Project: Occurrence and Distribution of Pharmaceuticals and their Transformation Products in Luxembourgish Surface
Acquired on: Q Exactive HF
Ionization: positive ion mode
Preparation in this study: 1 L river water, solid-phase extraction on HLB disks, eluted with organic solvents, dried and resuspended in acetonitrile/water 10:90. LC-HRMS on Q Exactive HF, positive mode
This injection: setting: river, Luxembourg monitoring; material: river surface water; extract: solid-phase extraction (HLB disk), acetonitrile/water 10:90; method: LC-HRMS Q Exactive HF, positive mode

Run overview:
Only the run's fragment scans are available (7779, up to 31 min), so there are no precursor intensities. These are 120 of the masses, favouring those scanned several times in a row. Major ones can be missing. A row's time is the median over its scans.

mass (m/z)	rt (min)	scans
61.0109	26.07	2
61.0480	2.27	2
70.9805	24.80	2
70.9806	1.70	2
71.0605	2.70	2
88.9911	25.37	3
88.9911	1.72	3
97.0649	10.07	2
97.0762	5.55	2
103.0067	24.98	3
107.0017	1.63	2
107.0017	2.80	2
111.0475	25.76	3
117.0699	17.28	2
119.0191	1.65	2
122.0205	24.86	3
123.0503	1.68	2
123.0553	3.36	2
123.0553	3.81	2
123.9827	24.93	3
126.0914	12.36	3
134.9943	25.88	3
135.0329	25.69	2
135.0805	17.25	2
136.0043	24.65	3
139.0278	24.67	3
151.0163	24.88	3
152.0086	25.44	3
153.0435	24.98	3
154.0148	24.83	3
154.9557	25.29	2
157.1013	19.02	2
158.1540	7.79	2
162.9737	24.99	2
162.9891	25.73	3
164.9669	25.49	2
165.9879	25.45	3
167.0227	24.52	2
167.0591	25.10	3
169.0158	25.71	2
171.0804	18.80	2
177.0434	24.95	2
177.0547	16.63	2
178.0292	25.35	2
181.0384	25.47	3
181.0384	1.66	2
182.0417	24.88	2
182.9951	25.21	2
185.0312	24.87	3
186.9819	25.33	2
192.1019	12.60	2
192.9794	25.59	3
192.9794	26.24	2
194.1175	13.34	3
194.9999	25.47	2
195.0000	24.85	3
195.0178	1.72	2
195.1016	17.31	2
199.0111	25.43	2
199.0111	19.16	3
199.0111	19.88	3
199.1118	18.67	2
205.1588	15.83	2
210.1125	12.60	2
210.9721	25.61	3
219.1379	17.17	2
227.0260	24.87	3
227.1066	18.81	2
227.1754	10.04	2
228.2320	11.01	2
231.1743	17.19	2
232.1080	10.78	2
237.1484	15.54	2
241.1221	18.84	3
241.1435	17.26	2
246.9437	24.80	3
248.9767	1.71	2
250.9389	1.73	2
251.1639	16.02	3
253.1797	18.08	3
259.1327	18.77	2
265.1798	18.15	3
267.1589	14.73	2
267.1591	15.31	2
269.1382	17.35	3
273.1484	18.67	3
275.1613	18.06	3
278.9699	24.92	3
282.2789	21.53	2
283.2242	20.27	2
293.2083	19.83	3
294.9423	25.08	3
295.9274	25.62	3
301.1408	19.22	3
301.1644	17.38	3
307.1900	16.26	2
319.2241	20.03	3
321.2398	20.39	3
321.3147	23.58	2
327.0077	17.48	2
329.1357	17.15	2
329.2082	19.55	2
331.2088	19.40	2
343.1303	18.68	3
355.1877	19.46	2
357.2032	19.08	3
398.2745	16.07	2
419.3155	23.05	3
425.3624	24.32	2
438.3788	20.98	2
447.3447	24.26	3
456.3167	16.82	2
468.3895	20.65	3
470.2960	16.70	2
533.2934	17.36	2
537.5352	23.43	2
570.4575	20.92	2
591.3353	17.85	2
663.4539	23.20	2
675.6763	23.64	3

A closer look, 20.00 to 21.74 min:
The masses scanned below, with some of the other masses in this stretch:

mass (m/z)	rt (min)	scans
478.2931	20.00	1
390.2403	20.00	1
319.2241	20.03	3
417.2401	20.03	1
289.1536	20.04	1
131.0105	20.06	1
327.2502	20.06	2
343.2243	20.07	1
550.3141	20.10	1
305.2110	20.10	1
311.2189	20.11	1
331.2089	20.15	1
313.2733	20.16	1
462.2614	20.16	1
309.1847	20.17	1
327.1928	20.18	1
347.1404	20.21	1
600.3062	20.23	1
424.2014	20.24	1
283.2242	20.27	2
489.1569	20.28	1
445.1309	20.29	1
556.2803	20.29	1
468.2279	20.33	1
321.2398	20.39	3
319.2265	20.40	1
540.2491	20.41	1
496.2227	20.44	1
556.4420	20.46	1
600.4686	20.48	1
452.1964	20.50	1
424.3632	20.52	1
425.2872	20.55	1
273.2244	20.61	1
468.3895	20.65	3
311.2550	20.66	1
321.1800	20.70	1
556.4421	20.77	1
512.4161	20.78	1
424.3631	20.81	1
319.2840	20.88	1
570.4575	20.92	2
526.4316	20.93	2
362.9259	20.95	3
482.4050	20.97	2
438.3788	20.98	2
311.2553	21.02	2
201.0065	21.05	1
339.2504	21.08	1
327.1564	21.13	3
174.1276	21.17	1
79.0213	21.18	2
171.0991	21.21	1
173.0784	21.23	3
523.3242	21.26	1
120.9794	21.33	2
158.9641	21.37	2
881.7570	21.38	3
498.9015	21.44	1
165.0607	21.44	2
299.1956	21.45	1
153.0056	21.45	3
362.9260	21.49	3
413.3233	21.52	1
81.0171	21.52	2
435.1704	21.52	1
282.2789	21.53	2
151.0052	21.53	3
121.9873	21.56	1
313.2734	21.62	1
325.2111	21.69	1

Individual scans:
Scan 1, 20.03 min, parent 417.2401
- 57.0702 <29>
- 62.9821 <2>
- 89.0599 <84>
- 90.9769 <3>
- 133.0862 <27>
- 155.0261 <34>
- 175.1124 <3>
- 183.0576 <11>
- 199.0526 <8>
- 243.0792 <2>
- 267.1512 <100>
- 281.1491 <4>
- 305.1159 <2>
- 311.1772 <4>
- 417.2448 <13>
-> Ion formula C22H38ClO5+; adduct and structure open. Another ion of the same compound would help confirm this. Confidence 0.94.
Peaks:
- 57.0702 = C4H9+
- 155.0261 = C8H8ClO+
- 183.0576 = C10H12ClO+
- 199.0526 = C10H12ClO2+
- 267.1512 = C16H24ClO+
- 417.2448 = C22H38ClO5+ precursor

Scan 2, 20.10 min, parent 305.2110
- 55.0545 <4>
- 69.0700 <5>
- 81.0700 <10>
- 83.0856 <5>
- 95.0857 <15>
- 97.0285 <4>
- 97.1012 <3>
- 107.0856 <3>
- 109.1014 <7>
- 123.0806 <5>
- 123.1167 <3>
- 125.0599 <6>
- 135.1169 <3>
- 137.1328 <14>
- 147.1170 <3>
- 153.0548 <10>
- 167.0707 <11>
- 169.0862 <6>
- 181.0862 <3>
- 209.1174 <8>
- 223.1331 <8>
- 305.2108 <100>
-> Ion formula C19H29O3+; adduct and structure open. Confidence 0.98.
Peaks:
- 55.0545 = C4H7+
- 69.0700 = C5H9+
- 81.0700 = C6H9+
- 83.0856 = C6H11+
- 95.0857 = C7H11+
- 97.0285 = C5H5O2+
- 97.1012 = C7H13+
- 107.0856 = C8H11+
- 109.1014 = C8H13+
- 123.0806 = C8H11O+
- 123.1167 = C9H15+
- 125.0599 = C7H9O2+
- 135.1169 = C10H15+
- 137.1328 = C10H17+
- 147.1170 = C11H15+
- 153.0548 = C8H9O3+
- 167.0707 = C9H11O3+
- 169.0862 = C9H13O3+
- 181.0862 = C10H13O3+
- 209.1174 = C12H17O3+
- 223.1331 = C13H19O3+
- 305.2108 = C19H29O3+ precursor

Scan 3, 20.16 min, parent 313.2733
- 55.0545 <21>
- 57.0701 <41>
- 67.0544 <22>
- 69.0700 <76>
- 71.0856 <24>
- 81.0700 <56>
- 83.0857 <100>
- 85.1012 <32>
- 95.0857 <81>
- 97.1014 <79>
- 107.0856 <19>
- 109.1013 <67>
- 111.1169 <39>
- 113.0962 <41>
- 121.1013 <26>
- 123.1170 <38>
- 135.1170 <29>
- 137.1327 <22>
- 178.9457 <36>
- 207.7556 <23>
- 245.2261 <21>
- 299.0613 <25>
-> Ion formula C19H37O3+; adduct and structure open. Confidence 1.00.
Peaks:
- 55.0545 = C4H7+
- 57.0701 = C4H9+
- 67.0544 = C5H7+
- 69.0700 = C5H9+
- 71.0856 = C5H11+
- 81.0700 = C6H9+
- 83.0857 = C6H11+
- 85.1012 = C6H13+
- 95.0857 = C7H11+
- 97.1014 = C7H13+
- 107.0856 = C8H11+
- 109.1013 = C8H13+
- 111.1169 = C8H15+
- 113.0962 = C7H13O+
- 121.1013 = C9H13+
- 123.1170 = C9H15+
- 135.1170 = C10H15+
- 137.1327 = C10H17+
- 245.2261 = C18H29+
Candidates for C19H36O3 [M+H]+, with the chance of each:
- 11% CCCCCCCCC1OC1CCCCCCCC(=O)OC
- 89% none of these

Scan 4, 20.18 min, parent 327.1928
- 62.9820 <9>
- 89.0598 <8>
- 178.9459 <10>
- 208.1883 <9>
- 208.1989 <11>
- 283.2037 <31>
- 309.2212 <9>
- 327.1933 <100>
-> Ion formula C19H28NaO3+; adduct and structure open. Another ion of the same compound would help confirm this.

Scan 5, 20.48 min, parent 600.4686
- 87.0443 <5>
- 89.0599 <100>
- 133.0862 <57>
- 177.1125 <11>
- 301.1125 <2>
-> [M+NH4]+ of C30H62O10; probably Polidocanol, CCCCCCCCCCCCOCCOCCOCCOCCOCCOCCOCCOCCOCCO or a near isomer. Confidence 0.85.
Peaks:
- 87.0443 = C4H7O2+
- 89.0599 = C4H9O2+
- 133.0862 = C6H13O3+
- 177.1125 = C8H17O4+

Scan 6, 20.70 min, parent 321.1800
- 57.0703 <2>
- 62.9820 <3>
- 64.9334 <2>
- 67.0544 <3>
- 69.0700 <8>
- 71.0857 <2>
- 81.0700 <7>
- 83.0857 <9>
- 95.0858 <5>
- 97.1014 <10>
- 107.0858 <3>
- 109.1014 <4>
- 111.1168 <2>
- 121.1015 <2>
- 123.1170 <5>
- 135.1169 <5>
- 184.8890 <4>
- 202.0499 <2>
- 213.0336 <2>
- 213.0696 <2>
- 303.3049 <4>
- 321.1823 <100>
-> Fragments with one fitting formula: 135.1169 C10H15+, 123.1170 C9H15+, 121.1015 C9H13+, 111.1168 C8H15+, 109.1014 C8H13+, 107.0858 C8H11+, 97.1014 C7H13+, 95.0858 C7H11+, 83.0857 C6H11+, 81.0700 C6H9+, 71.0857 C5H11+, 69.0700 C5H9+, 67.0544 C5H7+, 57.0703 C4H9+. Tentative formulas, best first: C17H25N2O4+ 0.08.

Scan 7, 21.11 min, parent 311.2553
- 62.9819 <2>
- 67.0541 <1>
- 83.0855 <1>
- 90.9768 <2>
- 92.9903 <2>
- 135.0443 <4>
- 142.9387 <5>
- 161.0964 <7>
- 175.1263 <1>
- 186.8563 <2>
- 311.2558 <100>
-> Ion formula C17H36NaO3+; adduct and structure open. Another ion of the same compound would help confirm this.

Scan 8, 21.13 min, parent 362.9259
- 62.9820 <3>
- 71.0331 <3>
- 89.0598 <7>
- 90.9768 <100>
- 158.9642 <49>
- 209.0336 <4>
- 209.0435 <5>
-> Reads as salt cluster ion. Confidence 0.94.

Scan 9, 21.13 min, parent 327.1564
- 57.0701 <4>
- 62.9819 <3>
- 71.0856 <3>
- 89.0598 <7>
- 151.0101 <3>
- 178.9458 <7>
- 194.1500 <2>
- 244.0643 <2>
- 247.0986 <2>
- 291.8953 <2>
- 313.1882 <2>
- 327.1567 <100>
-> Tentative composition C18H24NaO4+. A better scan would help confirm this.

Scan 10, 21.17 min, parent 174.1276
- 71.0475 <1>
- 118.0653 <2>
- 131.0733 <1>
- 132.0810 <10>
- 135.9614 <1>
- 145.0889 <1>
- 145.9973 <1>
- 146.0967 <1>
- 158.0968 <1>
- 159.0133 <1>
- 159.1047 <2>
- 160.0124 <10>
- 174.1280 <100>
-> [M+H]+ of C12H15N; best candidate, uncertain: 2,2,4-Trimethyl-1,2-dihydroquinoline, CC1=CC(C)(C)Nc2ccccc21. Confidence 0.67.
Peaks:
- 118.0653 = C8H8N+
- 132.0810 = C9H10N+
- 145.0889 = C10H11N+•
- 146.0967 = C10H12N+
- 158.0968 = C11H12N+
- 159.1047 = C11H13N+•
- 174.1280 = C12H16N+ precursor
Candidates for C12H15N [M+H]+, with the chance of each:
- 67% 2,2,4-Trimethyl-1,2-dihydroquinoline, CC1=CC(C)(C)Nc2ccccc21
- 33% none of these

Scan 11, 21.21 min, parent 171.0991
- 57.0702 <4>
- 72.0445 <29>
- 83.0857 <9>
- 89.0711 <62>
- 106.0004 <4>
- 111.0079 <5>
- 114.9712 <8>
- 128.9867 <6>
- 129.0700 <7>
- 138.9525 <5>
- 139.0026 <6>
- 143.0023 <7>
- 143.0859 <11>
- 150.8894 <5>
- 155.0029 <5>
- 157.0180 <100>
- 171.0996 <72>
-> Unassigned.

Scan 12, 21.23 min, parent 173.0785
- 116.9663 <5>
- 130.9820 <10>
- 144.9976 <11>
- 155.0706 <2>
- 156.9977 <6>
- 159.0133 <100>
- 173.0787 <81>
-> Tentative composition C6H14NaO4+. Another ion of the same compound would help confirm this. Some main peaks are unassigned, so the spectrum may be mixed.

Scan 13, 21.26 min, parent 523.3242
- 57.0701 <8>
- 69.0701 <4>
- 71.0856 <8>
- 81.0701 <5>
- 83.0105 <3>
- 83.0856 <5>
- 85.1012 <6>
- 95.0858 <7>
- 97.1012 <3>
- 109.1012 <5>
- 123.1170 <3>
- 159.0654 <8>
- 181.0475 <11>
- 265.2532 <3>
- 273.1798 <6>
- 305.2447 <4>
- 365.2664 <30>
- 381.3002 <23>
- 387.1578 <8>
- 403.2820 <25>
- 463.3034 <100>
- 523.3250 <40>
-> Likely formula C27H48O8 ([M+Na]+, ion C27H48NaO8+). Confidence 0.97.
Peaks:
- 57.0701 = C4H9+
- 69.0701 = C5H9+
- 71.0856 = C5H11+
- 81.0701 = C6H9+
- 83.0856 = C6H11+
- 85.1012 = C6H13+
- 95.0858 = C7H11+
- 109.1012 = C8H13+
- 159.0654 = C7H11O4+
- 181.0475 = C7H10NaO4+
- 305.2447 = C18H34NaO2+
- 365.2664 = C20H38NaO4+
- 403.2820 = C23H40NaO4+
- 463.3034 = C25H44NaO6+
- 523.3250 = C27H48NaO8+ precursor

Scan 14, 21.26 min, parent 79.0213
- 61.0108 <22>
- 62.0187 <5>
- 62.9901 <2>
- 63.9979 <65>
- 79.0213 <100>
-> Dimethyl sulfoxide, C[S+](C)[O-]; C2H6OS, [M+H]+. No standard was run. Confidence 0.90.
Peaks:
- 61.0108 = C2H5S+
- 79.0213 = C2H7OS+ precursor
Candidates for C2H6OS [M+H]+, with the chance of each:
- 90% Dimethyl sulfoxide, C[S+](C)[O-]
- 10% none of these

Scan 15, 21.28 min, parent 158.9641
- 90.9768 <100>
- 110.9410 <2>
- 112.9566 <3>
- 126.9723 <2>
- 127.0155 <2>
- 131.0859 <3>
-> Reads as salt cluster ion. Confidence 0.80.

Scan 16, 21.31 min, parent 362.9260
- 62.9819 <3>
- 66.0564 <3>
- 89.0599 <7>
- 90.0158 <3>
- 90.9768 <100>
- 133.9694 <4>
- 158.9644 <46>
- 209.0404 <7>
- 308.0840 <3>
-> Reads as salt cluster ion. Confidence 0.94.

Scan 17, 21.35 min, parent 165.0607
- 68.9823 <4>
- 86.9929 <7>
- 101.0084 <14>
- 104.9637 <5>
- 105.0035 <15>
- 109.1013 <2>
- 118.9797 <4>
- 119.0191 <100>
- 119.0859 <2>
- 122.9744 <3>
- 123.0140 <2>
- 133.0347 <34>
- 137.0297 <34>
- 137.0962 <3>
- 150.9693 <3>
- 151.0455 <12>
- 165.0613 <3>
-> Probably not a sample metabolite as such: magnesium adduct ion, MgC4H13O5+. Confidence 0.94.

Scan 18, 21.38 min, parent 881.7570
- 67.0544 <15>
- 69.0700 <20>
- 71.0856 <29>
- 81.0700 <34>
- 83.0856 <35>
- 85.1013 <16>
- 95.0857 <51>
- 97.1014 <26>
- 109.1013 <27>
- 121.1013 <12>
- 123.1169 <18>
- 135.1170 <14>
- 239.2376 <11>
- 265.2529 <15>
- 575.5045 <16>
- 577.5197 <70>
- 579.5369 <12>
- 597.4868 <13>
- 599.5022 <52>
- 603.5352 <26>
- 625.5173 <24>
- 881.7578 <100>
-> Likely formula C55H102O6 ([M+Na]+, ion C55H102NaO6+). Confidence 0.92.
Peaks:
- 67.0544 = C5H7+
- 69.0700 = C5H9+
- 71.0856 = C5H11+
- 81.0700 = C6H9+
- 83.0856 = C6H11+
- 85.1013 = C6H13+
- 95.0857 = C7H11+
- 97.1014 = C7H13+
- 109.1013 = C8H13+
- 121.1013 = C9H13+
- 123.1169 = C9H15+
- 135.1170 = C10H15+
- 239.2376 = C16H31O+
- 265.2529 = C18H33O+
- 579.5369 = C37H71O4+
- 597.4868 = C37H66NaO4+
- 625.5173 = C39H70NaO4+
- 881.7578 = C55H102NaO6+ precursor

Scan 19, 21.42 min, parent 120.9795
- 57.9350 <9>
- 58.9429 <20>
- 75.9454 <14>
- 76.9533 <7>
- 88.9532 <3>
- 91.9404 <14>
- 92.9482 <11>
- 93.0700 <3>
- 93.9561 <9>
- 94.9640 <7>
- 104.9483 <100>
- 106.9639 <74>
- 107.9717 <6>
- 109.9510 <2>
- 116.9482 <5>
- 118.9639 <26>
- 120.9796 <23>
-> Reads as inorganic or metal-containing ion. Confidence 0.80.

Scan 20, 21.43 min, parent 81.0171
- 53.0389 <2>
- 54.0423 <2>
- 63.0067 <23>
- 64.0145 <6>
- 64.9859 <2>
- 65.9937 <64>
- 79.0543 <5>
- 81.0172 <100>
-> Mass differences fit H2O to 63.0067.

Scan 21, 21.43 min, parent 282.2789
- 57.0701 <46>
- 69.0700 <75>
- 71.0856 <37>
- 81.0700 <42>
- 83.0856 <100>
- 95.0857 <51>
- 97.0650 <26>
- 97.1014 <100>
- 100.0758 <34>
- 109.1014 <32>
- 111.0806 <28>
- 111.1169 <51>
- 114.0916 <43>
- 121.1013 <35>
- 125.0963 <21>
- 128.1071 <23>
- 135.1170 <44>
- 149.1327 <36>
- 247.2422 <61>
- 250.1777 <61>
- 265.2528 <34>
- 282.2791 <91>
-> Likely formula C18H35NO ([M+H]+, ion C18H36NO+). Confidence 0.72. Likely class: Fatty Acyls.
Peaks:
- 57.0701 = C4H9+
- 69.0700 = C5H9+
- 71.0856 = C5H11+
- 81.0700 = C6H9+
- 83.0856 = C6H11+
- 95.0857 = C7H11+
- 97.0650 = C6H9O+
- 97.1014 = C7H13+
- 100.0758 = C5H10NO+
- 109.1014 = C8H13+
- 111.0806 = C7H11O+
- 111.1169 = C8H15+
- 114.0916 = C6H12NO+
- 121.1013 = C9H13+
- 125.0963 = C8H13O+
- 128.1071 = C7H14NO+
- 135.1170 = C10H15+
- 149.1327 = C11H17+
- 247.2422 = C18H31+
- 265.2528 = C18H33O+
- 282.2791 = C18H36NO+ precursor

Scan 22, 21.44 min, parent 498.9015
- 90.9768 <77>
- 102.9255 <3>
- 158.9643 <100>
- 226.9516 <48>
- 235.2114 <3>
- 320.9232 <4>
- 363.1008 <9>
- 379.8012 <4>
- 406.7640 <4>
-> Reads as salt cluster ion. Confidence 0.96.

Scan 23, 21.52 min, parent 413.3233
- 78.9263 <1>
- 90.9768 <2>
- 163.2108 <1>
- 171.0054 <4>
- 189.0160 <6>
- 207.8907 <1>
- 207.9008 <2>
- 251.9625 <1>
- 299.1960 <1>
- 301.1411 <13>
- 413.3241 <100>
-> Tentative composition C22H46NaO5+. Another ion of the same compound would help confirm this.

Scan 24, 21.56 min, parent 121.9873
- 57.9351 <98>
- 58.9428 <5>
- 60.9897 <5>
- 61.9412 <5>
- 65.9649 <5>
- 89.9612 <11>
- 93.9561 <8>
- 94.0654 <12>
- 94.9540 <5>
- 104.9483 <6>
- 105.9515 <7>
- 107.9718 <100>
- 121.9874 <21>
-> Reads as inorganic or metal-containing ion. Confidence 0.80.

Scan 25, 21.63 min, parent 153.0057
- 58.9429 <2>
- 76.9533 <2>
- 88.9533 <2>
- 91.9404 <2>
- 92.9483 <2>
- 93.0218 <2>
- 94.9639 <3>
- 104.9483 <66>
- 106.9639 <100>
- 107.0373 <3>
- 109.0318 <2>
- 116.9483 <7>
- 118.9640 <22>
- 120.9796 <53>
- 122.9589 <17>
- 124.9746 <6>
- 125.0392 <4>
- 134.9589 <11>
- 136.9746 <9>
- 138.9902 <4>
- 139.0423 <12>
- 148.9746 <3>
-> Reads as inorganic or metal-containing ion. Confidence 0.80.

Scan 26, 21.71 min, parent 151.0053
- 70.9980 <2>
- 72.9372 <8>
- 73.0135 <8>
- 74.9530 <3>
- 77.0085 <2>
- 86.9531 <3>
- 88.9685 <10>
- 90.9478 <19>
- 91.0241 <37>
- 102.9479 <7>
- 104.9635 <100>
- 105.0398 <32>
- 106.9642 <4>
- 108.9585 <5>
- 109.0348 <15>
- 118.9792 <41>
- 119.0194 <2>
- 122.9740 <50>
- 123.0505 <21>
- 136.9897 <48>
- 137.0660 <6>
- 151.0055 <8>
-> Probably not a sample metabolite as such: iron adduct ion, FeC3H11O3+. Confidence 0.97.

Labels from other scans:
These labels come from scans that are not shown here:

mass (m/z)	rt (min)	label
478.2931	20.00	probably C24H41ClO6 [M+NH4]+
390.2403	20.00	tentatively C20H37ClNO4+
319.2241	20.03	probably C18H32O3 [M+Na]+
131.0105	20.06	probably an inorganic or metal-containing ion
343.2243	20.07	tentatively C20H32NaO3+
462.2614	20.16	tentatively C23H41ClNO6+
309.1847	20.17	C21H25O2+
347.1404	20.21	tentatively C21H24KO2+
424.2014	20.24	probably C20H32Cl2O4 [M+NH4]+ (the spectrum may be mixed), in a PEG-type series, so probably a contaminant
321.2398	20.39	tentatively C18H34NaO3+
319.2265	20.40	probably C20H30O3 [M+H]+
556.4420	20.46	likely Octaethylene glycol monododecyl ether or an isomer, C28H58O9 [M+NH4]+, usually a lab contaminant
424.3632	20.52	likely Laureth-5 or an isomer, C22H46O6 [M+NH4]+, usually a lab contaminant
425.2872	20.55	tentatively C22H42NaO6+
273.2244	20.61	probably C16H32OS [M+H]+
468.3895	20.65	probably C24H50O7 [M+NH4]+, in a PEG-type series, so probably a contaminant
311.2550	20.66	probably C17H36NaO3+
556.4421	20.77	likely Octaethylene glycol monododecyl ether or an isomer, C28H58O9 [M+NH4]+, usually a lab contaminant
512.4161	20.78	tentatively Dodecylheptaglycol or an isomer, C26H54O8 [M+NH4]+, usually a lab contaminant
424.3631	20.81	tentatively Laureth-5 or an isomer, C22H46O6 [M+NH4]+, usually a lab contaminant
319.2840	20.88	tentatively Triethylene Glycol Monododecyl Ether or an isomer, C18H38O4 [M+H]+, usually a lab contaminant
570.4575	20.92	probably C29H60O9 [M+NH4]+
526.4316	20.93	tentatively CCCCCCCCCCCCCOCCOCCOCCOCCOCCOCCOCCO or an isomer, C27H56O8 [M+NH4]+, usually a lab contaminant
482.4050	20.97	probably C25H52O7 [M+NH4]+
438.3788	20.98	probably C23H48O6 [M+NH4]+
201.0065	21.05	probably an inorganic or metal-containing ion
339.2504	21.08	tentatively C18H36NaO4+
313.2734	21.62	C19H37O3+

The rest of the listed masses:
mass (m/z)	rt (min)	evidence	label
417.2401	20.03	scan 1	probably C22H38ClO5+
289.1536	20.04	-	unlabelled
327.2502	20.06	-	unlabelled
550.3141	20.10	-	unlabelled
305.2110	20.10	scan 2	C19H29O3+
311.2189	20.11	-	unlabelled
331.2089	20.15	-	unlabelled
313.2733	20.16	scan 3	C19H37O3+
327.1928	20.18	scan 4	probably C19H28NaO3+
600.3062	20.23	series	probably an ethoxylated polymer, in a series 44.026 Da apart in neutral mass
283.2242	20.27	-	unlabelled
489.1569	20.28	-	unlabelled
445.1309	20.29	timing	probably [M+K]+ of the molecule that gives 424.2014 (C20H32Cl2O4), in a PEG-type series, so probably a contaminant
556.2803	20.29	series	probably an ethoxylated polymer, in a series 44.026 Da apart in neutral mass
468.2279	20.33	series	probably an ethoxylated polymer, in a series 44.026 Da apart in neutral mass
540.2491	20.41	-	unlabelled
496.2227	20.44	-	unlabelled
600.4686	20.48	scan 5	likely Polidocanol or an isomer, C30H62O10 [M+NH4]+, usually a lab contaminant
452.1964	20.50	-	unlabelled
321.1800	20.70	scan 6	unlabelled
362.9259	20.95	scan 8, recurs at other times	probably a salt cluster ion (perhaps background, or a peak's tail)
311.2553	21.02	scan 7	probably C17H36NaO3+
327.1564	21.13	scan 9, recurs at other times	tentatively C18H24NaO4+ (perhaps background, or a peak's tail)
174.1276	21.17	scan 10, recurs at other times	tentatively 2,2,4-Trimethyl-1,2-dihydroquinoline, C12H15N [M+H]+, usually a lab contaminant (perhaps background, or a peak's tail)
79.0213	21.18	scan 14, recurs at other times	Dimethyl sulfoxide, C2H6OS [M+H]+, usually a lab contaminant (perhaps background, or a peak's tail)
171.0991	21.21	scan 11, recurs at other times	unlabelled (perhaps background, or a peak's tail)
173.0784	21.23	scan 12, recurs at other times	tentatively C6H14NaO4+ (the spectrum may be mixed) (perhaps background, or a peak's tail)
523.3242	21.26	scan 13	probably C27H48O8 [M+Na]+
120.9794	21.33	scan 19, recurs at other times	probably an inorganic or metal-containing ion (perhaps background, or a peak's tail)
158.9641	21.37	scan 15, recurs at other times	probably a salt cluster ion (perhaps background, or a peak's tail)
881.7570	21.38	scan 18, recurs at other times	probably C55H102O6 [M+Na]+ (perhaps background, or a peak's tail)
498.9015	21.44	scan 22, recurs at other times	probably a salt cluster ion (perhaps background, or a peak's tail)
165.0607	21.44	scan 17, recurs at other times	probably a magnesium adduct ion (perhaps background, or a peak's tail)
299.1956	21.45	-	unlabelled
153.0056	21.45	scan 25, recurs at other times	probably an inorganic or metal-containing ion (perhaps background, or a peak's tail)
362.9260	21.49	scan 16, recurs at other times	probably a salt cluster ion (perhaps background, or a peak's tail)
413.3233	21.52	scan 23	tentatively C22H46NaO5+
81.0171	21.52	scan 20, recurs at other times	unlabelled (perhaps background, or a peak's tail)
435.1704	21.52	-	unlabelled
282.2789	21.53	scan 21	probably C18H35NO [M+H]+
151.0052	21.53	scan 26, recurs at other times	probably an iron adduct ion (perhaps background, or a peak's tail)
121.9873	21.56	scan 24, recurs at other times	probably an inorganic or metal-containing ion (perhaps background, or a peak's tail)
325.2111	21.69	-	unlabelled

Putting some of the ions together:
- At 20.24 min, 2 masses probably come from one molecule, C20H32Cl2O4, in a PEG-type series, so probably a contaminant: 424.2014 [M+NH4]+ and 445.1309 [M+K]+.